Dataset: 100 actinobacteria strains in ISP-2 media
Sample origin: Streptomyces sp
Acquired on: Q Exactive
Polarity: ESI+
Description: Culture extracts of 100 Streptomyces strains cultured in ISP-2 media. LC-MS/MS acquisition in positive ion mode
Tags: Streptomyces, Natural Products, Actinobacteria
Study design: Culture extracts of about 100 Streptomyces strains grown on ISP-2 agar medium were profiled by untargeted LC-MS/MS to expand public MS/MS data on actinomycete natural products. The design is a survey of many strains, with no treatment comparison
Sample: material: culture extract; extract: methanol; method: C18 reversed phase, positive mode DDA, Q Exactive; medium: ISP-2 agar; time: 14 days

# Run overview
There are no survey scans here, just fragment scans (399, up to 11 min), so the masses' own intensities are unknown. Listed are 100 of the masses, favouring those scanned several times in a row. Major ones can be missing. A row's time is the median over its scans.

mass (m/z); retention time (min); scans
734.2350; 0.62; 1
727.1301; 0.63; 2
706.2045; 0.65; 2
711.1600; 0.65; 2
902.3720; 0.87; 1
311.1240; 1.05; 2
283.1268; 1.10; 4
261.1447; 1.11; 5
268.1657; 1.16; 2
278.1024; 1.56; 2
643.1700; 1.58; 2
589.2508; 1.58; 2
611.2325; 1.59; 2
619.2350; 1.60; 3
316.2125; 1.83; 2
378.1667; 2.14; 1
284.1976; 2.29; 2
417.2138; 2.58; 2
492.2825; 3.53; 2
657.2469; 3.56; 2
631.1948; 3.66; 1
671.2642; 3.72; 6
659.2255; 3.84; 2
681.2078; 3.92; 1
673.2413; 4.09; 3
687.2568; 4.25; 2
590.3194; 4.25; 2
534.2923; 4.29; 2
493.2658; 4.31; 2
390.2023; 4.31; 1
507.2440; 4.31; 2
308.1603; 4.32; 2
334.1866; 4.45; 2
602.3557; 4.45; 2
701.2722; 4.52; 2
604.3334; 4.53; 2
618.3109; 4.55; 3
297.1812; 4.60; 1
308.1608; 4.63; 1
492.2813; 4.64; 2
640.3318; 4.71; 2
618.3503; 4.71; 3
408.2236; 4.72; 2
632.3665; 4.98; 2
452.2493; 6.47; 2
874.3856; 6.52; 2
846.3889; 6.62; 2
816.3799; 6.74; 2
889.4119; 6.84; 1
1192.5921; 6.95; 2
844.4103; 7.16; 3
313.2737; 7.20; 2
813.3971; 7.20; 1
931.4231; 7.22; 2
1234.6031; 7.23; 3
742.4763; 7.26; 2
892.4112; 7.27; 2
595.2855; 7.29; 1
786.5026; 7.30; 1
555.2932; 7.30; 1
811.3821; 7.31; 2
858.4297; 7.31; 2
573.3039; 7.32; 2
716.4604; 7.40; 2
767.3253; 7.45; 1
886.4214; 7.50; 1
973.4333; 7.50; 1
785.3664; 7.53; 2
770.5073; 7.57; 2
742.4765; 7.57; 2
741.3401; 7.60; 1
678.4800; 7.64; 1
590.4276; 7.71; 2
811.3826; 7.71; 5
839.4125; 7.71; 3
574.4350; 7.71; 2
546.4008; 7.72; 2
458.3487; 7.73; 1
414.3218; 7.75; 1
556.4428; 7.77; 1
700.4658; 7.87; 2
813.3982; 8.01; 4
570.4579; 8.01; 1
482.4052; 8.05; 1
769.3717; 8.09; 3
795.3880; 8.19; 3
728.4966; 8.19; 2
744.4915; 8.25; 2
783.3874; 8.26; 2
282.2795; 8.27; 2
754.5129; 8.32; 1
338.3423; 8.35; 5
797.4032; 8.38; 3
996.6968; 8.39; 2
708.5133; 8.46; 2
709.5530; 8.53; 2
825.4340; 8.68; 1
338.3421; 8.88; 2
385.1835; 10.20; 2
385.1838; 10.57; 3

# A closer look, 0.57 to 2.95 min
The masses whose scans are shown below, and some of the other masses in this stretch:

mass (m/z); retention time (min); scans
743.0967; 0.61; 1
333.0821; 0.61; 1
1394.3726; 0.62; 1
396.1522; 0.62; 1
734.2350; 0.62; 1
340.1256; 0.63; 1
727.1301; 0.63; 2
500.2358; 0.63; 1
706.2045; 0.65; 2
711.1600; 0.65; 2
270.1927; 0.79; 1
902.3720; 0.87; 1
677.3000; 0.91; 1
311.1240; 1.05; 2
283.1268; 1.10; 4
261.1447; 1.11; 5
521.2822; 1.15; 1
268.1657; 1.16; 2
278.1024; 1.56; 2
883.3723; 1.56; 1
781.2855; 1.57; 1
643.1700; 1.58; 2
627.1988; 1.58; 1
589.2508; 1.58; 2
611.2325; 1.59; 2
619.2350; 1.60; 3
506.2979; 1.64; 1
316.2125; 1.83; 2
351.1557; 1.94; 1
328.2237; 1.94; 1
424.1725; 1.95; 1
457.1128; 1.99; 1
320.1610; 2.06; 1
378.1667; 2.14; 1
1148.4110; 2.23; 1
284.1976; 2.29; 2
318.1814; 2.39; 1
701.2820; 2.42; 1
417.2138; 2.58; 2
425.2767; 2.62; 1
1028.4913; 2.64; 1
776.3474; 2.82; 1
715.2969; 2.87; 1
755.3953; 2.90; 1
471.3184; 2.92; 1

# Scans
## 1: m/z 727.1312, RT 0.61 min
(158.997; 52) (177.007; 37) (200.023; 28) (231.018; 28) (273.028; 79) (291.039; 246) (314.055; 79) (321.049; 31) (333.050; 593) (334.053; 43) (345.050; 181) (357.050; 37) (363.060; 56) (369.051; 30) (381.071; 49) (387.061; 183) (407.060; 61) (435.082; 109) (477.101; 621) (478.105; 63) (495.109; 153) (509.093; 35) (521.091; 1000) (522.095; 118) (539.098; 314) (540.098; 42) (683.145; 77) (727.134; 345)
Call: Candidate ion formulas, none certain: C25H31N2O23+ 0.16. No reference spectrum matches.

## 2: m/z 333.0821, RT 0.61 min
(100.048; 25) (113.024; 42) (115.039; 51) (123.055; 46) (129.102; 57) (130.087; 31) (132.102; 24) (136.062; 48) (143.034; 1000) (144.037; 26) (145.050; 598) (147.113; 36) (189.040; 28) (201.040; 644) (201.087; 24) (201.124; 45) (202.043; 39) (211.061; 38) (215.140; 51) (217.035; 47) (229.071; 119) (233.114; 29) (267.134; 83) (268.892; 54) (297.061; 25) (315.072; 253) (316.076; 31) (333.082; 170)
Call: Mass differences fit H2O to 315.072, C5H8O4 to 201.040. By mass alone: 129.102 C6H13N2O+, 115.039 C5H7O3+. Candidate ion formulas, none certain: C14H13N4O6+ 0.14. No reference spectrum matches.

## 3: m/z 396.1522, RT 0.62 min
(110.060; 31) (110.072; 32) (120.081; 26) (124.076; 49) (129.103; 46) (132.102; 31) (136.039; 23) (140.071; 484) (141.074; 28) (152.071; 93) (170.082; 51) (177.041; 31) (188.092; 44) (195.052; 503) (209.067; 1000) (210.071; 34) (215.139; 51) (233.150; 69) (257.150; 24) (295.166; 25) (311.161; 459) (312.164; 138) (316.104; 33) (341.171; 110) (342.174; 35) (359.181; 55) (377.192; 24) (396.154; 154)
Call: By mass alone: 170.082 C8H12NO3+, 152.071 C8H10NO2+, 140.071 C7H10NO2+. Candidate ion formulas, none certain: C14H27N3O8P+ 0.20. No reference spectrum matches.

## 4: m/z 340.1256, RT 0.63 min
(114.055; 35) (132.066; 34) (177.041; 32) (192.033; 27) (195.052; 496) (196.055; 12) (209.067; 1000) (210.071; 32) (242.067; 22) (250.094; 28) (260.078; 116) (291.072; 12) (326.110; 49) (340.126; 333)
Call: [M+H]+ of C13H17N5O6; best candidate, uncertain: Kanagawamicin, COC(=O)c1cn(C2OC(CO)C(O)C2N)c2nc(N)[nH]c(=O)c12.
Peaks:
  195.052 C7H7N4O3+
  209.067 C8H9N4O3+
  260.078 C11H10N5O3+
  326.110 C12H16N5O6+ (CH2 lost)
  340.126 C13H18N5O6+ precursor
Structure candidates for C13H17N5O6 [M+H]+, most likely first:
  Kanagawamicin, COC(=O)c1cn(C2OC(CO)C(O)C2N)c2nc(N)[nH]c(=O)c12: 0.50
  something else: 0.50

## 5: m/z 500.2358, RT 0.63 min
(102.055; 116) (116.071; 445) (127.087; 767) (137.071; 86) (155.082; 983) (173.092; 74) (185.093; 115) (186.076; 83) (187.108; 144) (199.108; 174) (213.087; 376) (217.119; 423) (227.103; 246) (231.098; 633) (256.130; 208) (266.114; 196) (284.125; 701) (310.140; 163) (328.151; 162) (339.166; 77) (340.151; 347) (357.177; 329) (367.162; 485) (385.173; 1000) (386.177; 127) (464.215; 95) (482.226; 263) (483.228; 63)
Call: Best ion formula, uncertain: C21H34N5O9+.
Peaks:
  102.055 C4H8NO2+
  116.071 C5H10NO2+
  127.087 C6H11N2O+
  137.071 C7H9N2O+
  155.082 C7H11N2O2+
  173.092 C7H13N2O3+
  185.093 C8H13N2O3+
  187.108 C8H15N2O3+
  199.108 C9H15N2O3+
  213.087 C9H13N2O4+
  217.119 C9H17N2O4+
  227.103 C10H15N2O4+
  231.098 C9H15N2O5+
  256.130 C11H18N3O4+
  266.114 C12H16N3O4+
  284.125 C12H18N3O5+
  310.140 C14H20N3O5+
  328.151 C14H22N3O6+
  340.151 C15H22N3O6+
  357.177 C15H25N4O6+
  367.162 C16H23N4O6+
  385.173 C16H25N4O7+
  464.215 C21H30N5O7+ (2 H2O lost)
  482.226 C21H32N5O8+ (H2O lost)

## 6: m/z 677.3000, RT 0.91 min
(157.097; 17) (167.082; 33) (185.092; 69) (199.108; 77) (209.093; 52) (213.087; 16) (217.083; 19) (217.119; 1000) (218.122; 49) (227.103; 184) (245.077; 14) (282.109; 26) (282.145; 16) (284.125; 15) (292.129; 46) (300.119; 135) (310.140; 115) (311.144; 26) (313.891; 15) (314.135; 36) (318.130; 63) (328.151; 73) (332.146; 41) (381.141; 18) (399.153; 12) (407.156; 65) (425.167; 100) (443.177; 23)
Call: No confident formula. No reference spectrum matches.

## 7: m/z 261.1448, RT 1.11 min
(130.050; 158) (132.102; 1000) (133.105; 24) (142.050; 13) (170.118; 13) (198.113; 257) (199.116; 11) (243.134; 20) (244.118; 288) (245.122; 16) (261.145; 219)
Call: Composition C11H21N2O5+; not identified further.
Peaks:
  130.050 C5H8NO3+
  132.102 C6H14NO2+
  198.113 C10H16NO3+ (CH5NO2 lost)
  244.118 C11H18NO5+ (NH3 lost)
  261.145 C11H21N2O5+ precursor

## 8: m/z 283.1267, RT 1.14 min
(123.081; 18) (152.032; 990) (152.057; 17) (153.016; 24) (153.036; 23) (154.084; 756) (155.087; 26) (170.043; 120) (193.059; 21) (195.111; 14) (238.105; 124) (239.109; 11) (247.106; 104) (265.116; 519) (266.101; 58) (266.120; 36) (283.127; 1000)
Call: Tentatively gamma-Glutamylleucine, CC(C)CC(NC(=O)CCC(N)C(=O)O)C(=O)O or a related isomer (C11H20N2O5, [M+Na]+).
Peaks:
  152.032 C5H7NNaO3+
  154.084 C6H13NNaO2+
  170.043 C5H9NNaO4+
  238.105 C10H17NNaO4+ (CH3NO lost)
  265.116 C11H18N2NaO4+ (H2O lost)
  266.101 C11H17NNaO5+ (NH3 lost)
  283.127 C11H20N2NaO5+ precursor
Structure candidates for C11H20N2O5 [M+Na]+, most likely first:
  gamma-Glutamylleucine, CC(C)CC(NC(=O)CCC(N)C(=O)O)C(=O)O: 0.15
  gamma-Glu-Ile, CCC(C)C(NC(=O)CCC(N)C(=O)O)C(=O)O: 0.05
  something else: 0.80

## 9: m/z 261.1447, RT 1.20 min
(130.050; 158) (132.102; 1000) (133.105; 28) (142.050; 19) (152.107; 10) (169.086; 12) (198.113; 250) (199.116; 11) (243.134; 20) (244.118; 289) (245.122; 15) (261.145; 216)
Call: Comes out with scan 8, and the two masses fit one molecule, C11H20N2O5, as [M+Na]+ there and [M+H]+ here. That would make the ion C11H21N2O5+.
Peaks:
  130.050 C5H8NO3+
  132.102 C6H14NO2+
  198.113 C10H16NO3+ (CH5NO2 lost)
  244.118 C11H18NO5+ (NH3 lost)
  261.145 C11H21N2O5+ precursor

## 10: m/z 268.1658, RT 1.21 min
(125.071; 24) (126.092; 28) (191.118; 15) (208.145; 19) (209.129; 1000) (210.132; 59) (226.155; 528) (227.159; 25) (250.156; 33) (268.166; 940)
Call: Likely formula C13H21N3O3 ([M+H]+, ion C13H22N3O3+). Likely class: Carboxylic acids and derivatives.
Peaks:
  209.129 C11H17N2O2+ (C2H5NO lost)
  226.155 C11H20N3O2+ (C2H2O lost)
  268.166 C13H22N3O3+ precursor
Structure candidates for C13H21N3O3 [M+H]+, most likely first:
  CC(=O)NCCCCC1NC(=O)C2CCCN2C1=O (in silico): 0.21
  something else: 0.79

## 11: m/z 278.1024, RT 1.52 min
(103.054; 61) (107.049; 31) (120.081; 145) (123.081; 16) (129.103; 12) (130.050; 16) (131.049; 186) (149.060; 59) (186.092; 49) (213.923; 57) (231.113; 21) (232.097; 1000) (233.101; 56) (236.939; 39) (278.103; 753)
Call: Composition C14H16NO5+; not identified further.
Peaks:
  103.054 C8H7+
  120.081 C8H10N+
  131.049 C9H7O+
  149.060 C9H9O2+
  186.092 C12H12NO+ (C2H4O4 lost)
  232.097 C13H14NO3+ (CH2O2 lost)
  278.103 C14H16NO5+ precursor

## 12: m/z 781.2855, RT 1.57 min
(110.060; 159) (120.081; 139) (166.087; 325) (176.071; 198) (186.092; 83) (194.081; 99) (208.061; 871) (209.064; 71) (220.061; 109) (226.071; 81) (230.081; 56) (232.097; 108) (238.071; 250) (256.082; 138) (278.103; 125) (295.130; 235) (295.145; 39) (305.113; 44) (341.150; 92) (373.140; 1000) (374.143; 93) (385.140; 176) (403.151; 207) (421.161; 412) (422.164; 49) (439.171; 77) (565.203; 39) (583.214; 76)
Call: By mass alone: 120.081 C8H10N+, 110.060 C6H8NO+. No confident formula. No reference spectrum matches.

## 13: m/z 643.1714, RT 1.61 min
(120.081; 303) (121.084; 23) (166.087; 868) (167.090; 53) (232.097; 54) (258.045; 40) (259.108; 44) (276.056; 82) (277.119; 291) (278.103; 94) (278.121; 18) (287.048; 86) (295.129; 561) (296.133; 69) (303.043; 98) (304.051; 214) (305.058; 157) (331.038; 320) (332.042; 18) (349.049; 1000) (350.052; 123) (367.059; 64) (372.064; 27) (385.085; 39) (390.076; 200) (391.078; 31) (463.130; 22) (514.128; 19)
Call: By mass alone: 120.081 C8H10N+. Candidate ion formulas, none certain: C37H27N2O9+ 0.10. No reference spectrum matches.

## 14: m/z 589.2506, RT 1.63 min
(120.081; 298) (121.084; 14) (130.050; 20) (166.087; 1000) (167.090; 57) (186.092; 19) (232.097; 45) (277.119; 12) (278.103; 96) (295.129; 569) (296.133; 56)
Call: Composition C28H37N4O10+; not identified further.
Peaks:
  120.081 C8H10N+
  166.087 C9H12NO2+
  232.097 C13H14NO3+
  278.103 C14H16NO5+
  295.129 C14H19N2O5+

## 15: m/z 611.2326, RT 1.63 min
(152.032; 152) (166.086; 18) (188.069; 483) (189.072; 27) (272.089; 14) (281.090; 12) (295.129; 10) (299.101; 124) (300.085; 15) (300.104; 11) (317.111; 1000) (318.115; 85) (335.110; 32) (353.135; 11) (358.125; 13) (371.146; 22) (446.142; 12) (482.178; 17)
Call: Composition C28H36N4NaO10+; not identified further. Likely class: Carboxylic acids and derivatives.
Peaks:
  152.032 C5H7NNaO3+
  188.069 C9H11NNaO2+
  299.101 C14H16N2NaO4+
  317.111 C14H18N2NaO5+

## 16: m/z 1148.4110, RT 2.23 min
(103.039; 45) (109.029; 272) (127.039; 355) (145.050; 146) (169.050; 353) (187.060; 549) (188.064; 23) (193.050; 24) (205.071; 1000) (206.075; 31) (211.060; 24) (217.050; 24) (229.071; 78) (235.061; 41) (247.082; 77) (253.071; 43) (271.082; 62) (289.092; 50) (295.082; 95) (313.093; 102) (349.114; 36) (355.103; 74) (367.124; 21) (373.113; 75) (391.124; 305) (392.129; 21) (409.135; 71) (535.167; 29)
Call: By mass alone: 127.039 C6H7O3+, 109.029 C6H5O2+. No confident formula. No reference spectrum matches.

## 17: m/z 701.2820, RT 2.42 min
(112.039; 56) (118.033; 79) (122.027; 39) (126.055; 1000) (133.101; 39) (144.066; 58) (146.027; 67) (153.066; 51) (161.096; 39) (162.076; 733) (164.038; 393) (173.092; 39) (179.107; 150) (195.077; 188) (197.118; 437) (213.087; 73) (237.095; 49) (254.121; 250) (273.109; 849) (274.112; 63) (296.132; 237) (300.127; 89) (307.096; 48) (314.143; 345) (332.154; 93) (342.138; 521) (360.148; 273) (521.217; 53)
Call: By mass alone: 144.066 C6H10NO3+, 126.055 C6H8NO2+, 112.039 C5H6NO2+. Candidate ion formulas, none certain: C28H49N2O16S+ 0.50; C25H53N2O16S2+ 0.49. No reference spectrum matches.

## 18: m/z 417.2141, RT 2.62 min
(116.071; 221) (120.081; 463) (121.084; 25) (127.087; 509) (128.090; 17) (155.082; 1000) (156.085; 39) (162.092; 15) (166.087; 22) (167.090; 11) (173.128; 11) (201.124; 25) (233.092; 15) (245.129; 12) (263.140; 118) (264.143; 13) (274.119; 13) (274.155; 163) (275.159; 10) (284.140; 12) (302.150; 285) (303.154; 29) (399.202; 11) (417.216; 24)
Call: Likely formula C21H28N4O5 ([M+H]+, ion C21H29N4O5+). Likely class: Polypeptides.
Peaks:
  116.071 C5H10NO2+
  120.081 C8H10N+
  127.087 C6H11N2O+
  155.082 C7H11N2O2+
  263.140 C14H19N2O3+
  274.155 C15H20N3O2+
  302.150 C16H20N3O3+
  417.216 C21H29N4O5+ precursor
Structure candidates for C21H28N4O5 [M+H]+, most likely first:
  NCC(=O)N1CCCC1C(=O)NC(Cc1ccccc1)C(=O)N1CCCC1C(=O)O (in silico): 0.16
  something else: 0.84

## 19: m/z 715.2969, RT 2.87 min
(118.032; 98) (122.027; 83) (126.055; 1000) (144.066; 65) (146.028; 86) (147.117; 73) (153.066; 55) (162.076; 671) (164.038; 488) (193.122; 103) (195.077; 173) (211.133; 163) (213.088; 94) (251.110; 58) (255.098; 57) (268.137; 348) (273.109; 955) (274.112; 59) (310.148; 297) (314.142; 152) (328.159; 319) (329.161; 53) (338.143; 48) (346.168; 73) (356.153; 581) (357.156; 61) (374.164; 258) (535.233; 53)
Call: By mass alone: 153.066 C7H9N2O2+, 147.117 C11H15+, 144.066 C6H10NO3+, 126.055 C6H8NO2+. No confident formula. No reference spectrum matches.

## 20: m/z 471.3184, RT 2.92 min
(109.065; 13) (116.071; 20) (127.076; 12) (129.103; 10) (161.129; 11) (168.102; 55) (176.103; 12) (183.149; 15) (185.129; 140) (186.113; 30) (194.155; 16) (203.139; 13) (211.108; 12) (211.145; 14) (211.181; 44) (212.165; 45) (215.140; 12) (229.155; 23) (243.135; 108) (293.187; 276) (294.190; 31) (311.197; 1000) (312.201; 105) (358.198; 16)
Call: Candidate ion formulas, none certain: C23H43N4O6+ 0.10. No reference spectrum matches.

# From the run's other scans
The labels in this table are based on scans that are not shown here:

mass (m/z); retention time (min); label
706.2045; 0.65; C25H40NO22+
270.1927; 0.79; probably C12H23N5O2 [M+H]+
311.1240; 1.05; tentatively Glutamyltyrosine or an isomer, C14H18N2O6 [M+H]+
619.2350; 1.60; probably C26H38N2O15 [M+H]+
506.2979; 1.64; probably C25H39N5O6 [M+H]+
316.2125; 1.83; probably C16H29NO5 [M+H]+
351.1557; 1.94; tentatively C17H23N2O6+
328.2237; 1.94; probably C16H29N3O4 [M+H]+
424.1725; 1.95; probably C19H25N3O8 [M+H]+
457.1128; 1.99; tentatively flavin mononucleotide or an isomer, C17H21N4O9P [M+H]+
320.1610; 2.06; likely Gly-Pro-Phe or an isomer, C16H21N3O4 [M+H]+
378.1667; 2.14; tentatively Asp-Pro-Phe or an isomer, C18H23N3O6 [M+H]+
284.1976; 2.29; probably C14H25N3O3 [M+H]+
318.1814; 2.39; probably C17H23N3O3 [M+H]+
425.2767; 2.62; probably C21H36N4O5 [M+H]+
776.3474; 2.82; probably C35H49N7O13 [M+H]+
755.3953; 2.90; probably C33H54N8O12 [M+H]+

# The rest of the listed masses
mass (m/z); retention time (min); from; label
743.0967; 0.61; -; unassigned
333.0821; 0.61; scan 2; unassigned
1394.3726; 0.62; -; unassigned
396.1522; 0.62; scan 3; unassigned
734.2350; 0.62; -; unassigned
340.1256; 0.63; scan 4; tentatively Kanagawamicin, C13H17N5O6 [M+H]+
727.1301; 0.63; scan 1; unassigned
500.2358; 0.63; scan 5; tentatively C21H34N5O9+
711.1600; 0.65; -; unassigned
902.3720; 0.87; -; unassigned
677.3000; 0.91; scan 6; unassigned
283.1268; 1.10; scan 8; tentatively gamma-Glutamylleucine or an isomer, C11H20N2O5 [M+Na]+
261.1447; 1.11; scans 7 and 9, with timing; probably [M+H]+ of the molecule that gives 283.1268 (tentatively gamma-Glutamylleucine or an isomer)
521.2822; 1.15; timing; probably [2M+H]+ of the molecule that gives 283.1268 (tentatively gamma-Glutamylleucine or an isomer)
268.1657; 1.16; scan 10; probably C13H21N3O3 [M+H]+
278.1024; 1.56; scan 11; C14H16NO5+
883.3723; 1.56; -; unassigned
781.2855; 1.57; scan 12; unassigned
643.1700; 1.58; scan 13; unassigned
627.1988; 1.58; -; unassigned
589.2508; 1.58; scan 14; C28H37N4O10+
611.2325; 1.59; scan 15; C28H36N4NaO10+
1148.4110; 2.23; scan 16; unassigned
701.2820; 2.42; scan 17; unassigned
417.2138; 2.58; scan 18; probably C21H28N4O5 [M+H]+
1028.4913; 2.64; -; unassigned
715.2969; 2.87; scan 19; unassigned
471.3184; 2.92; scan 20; unassigned

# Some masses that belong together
- At 1.10 min, 3 masses probably come from one molecule, tentatively gamma-Glutamylleucine or an isomer (C11H20N2O5): 283.1268 [M+Na]+, 261.1447 [M+H]+ and 521.2822 [2M+H]+.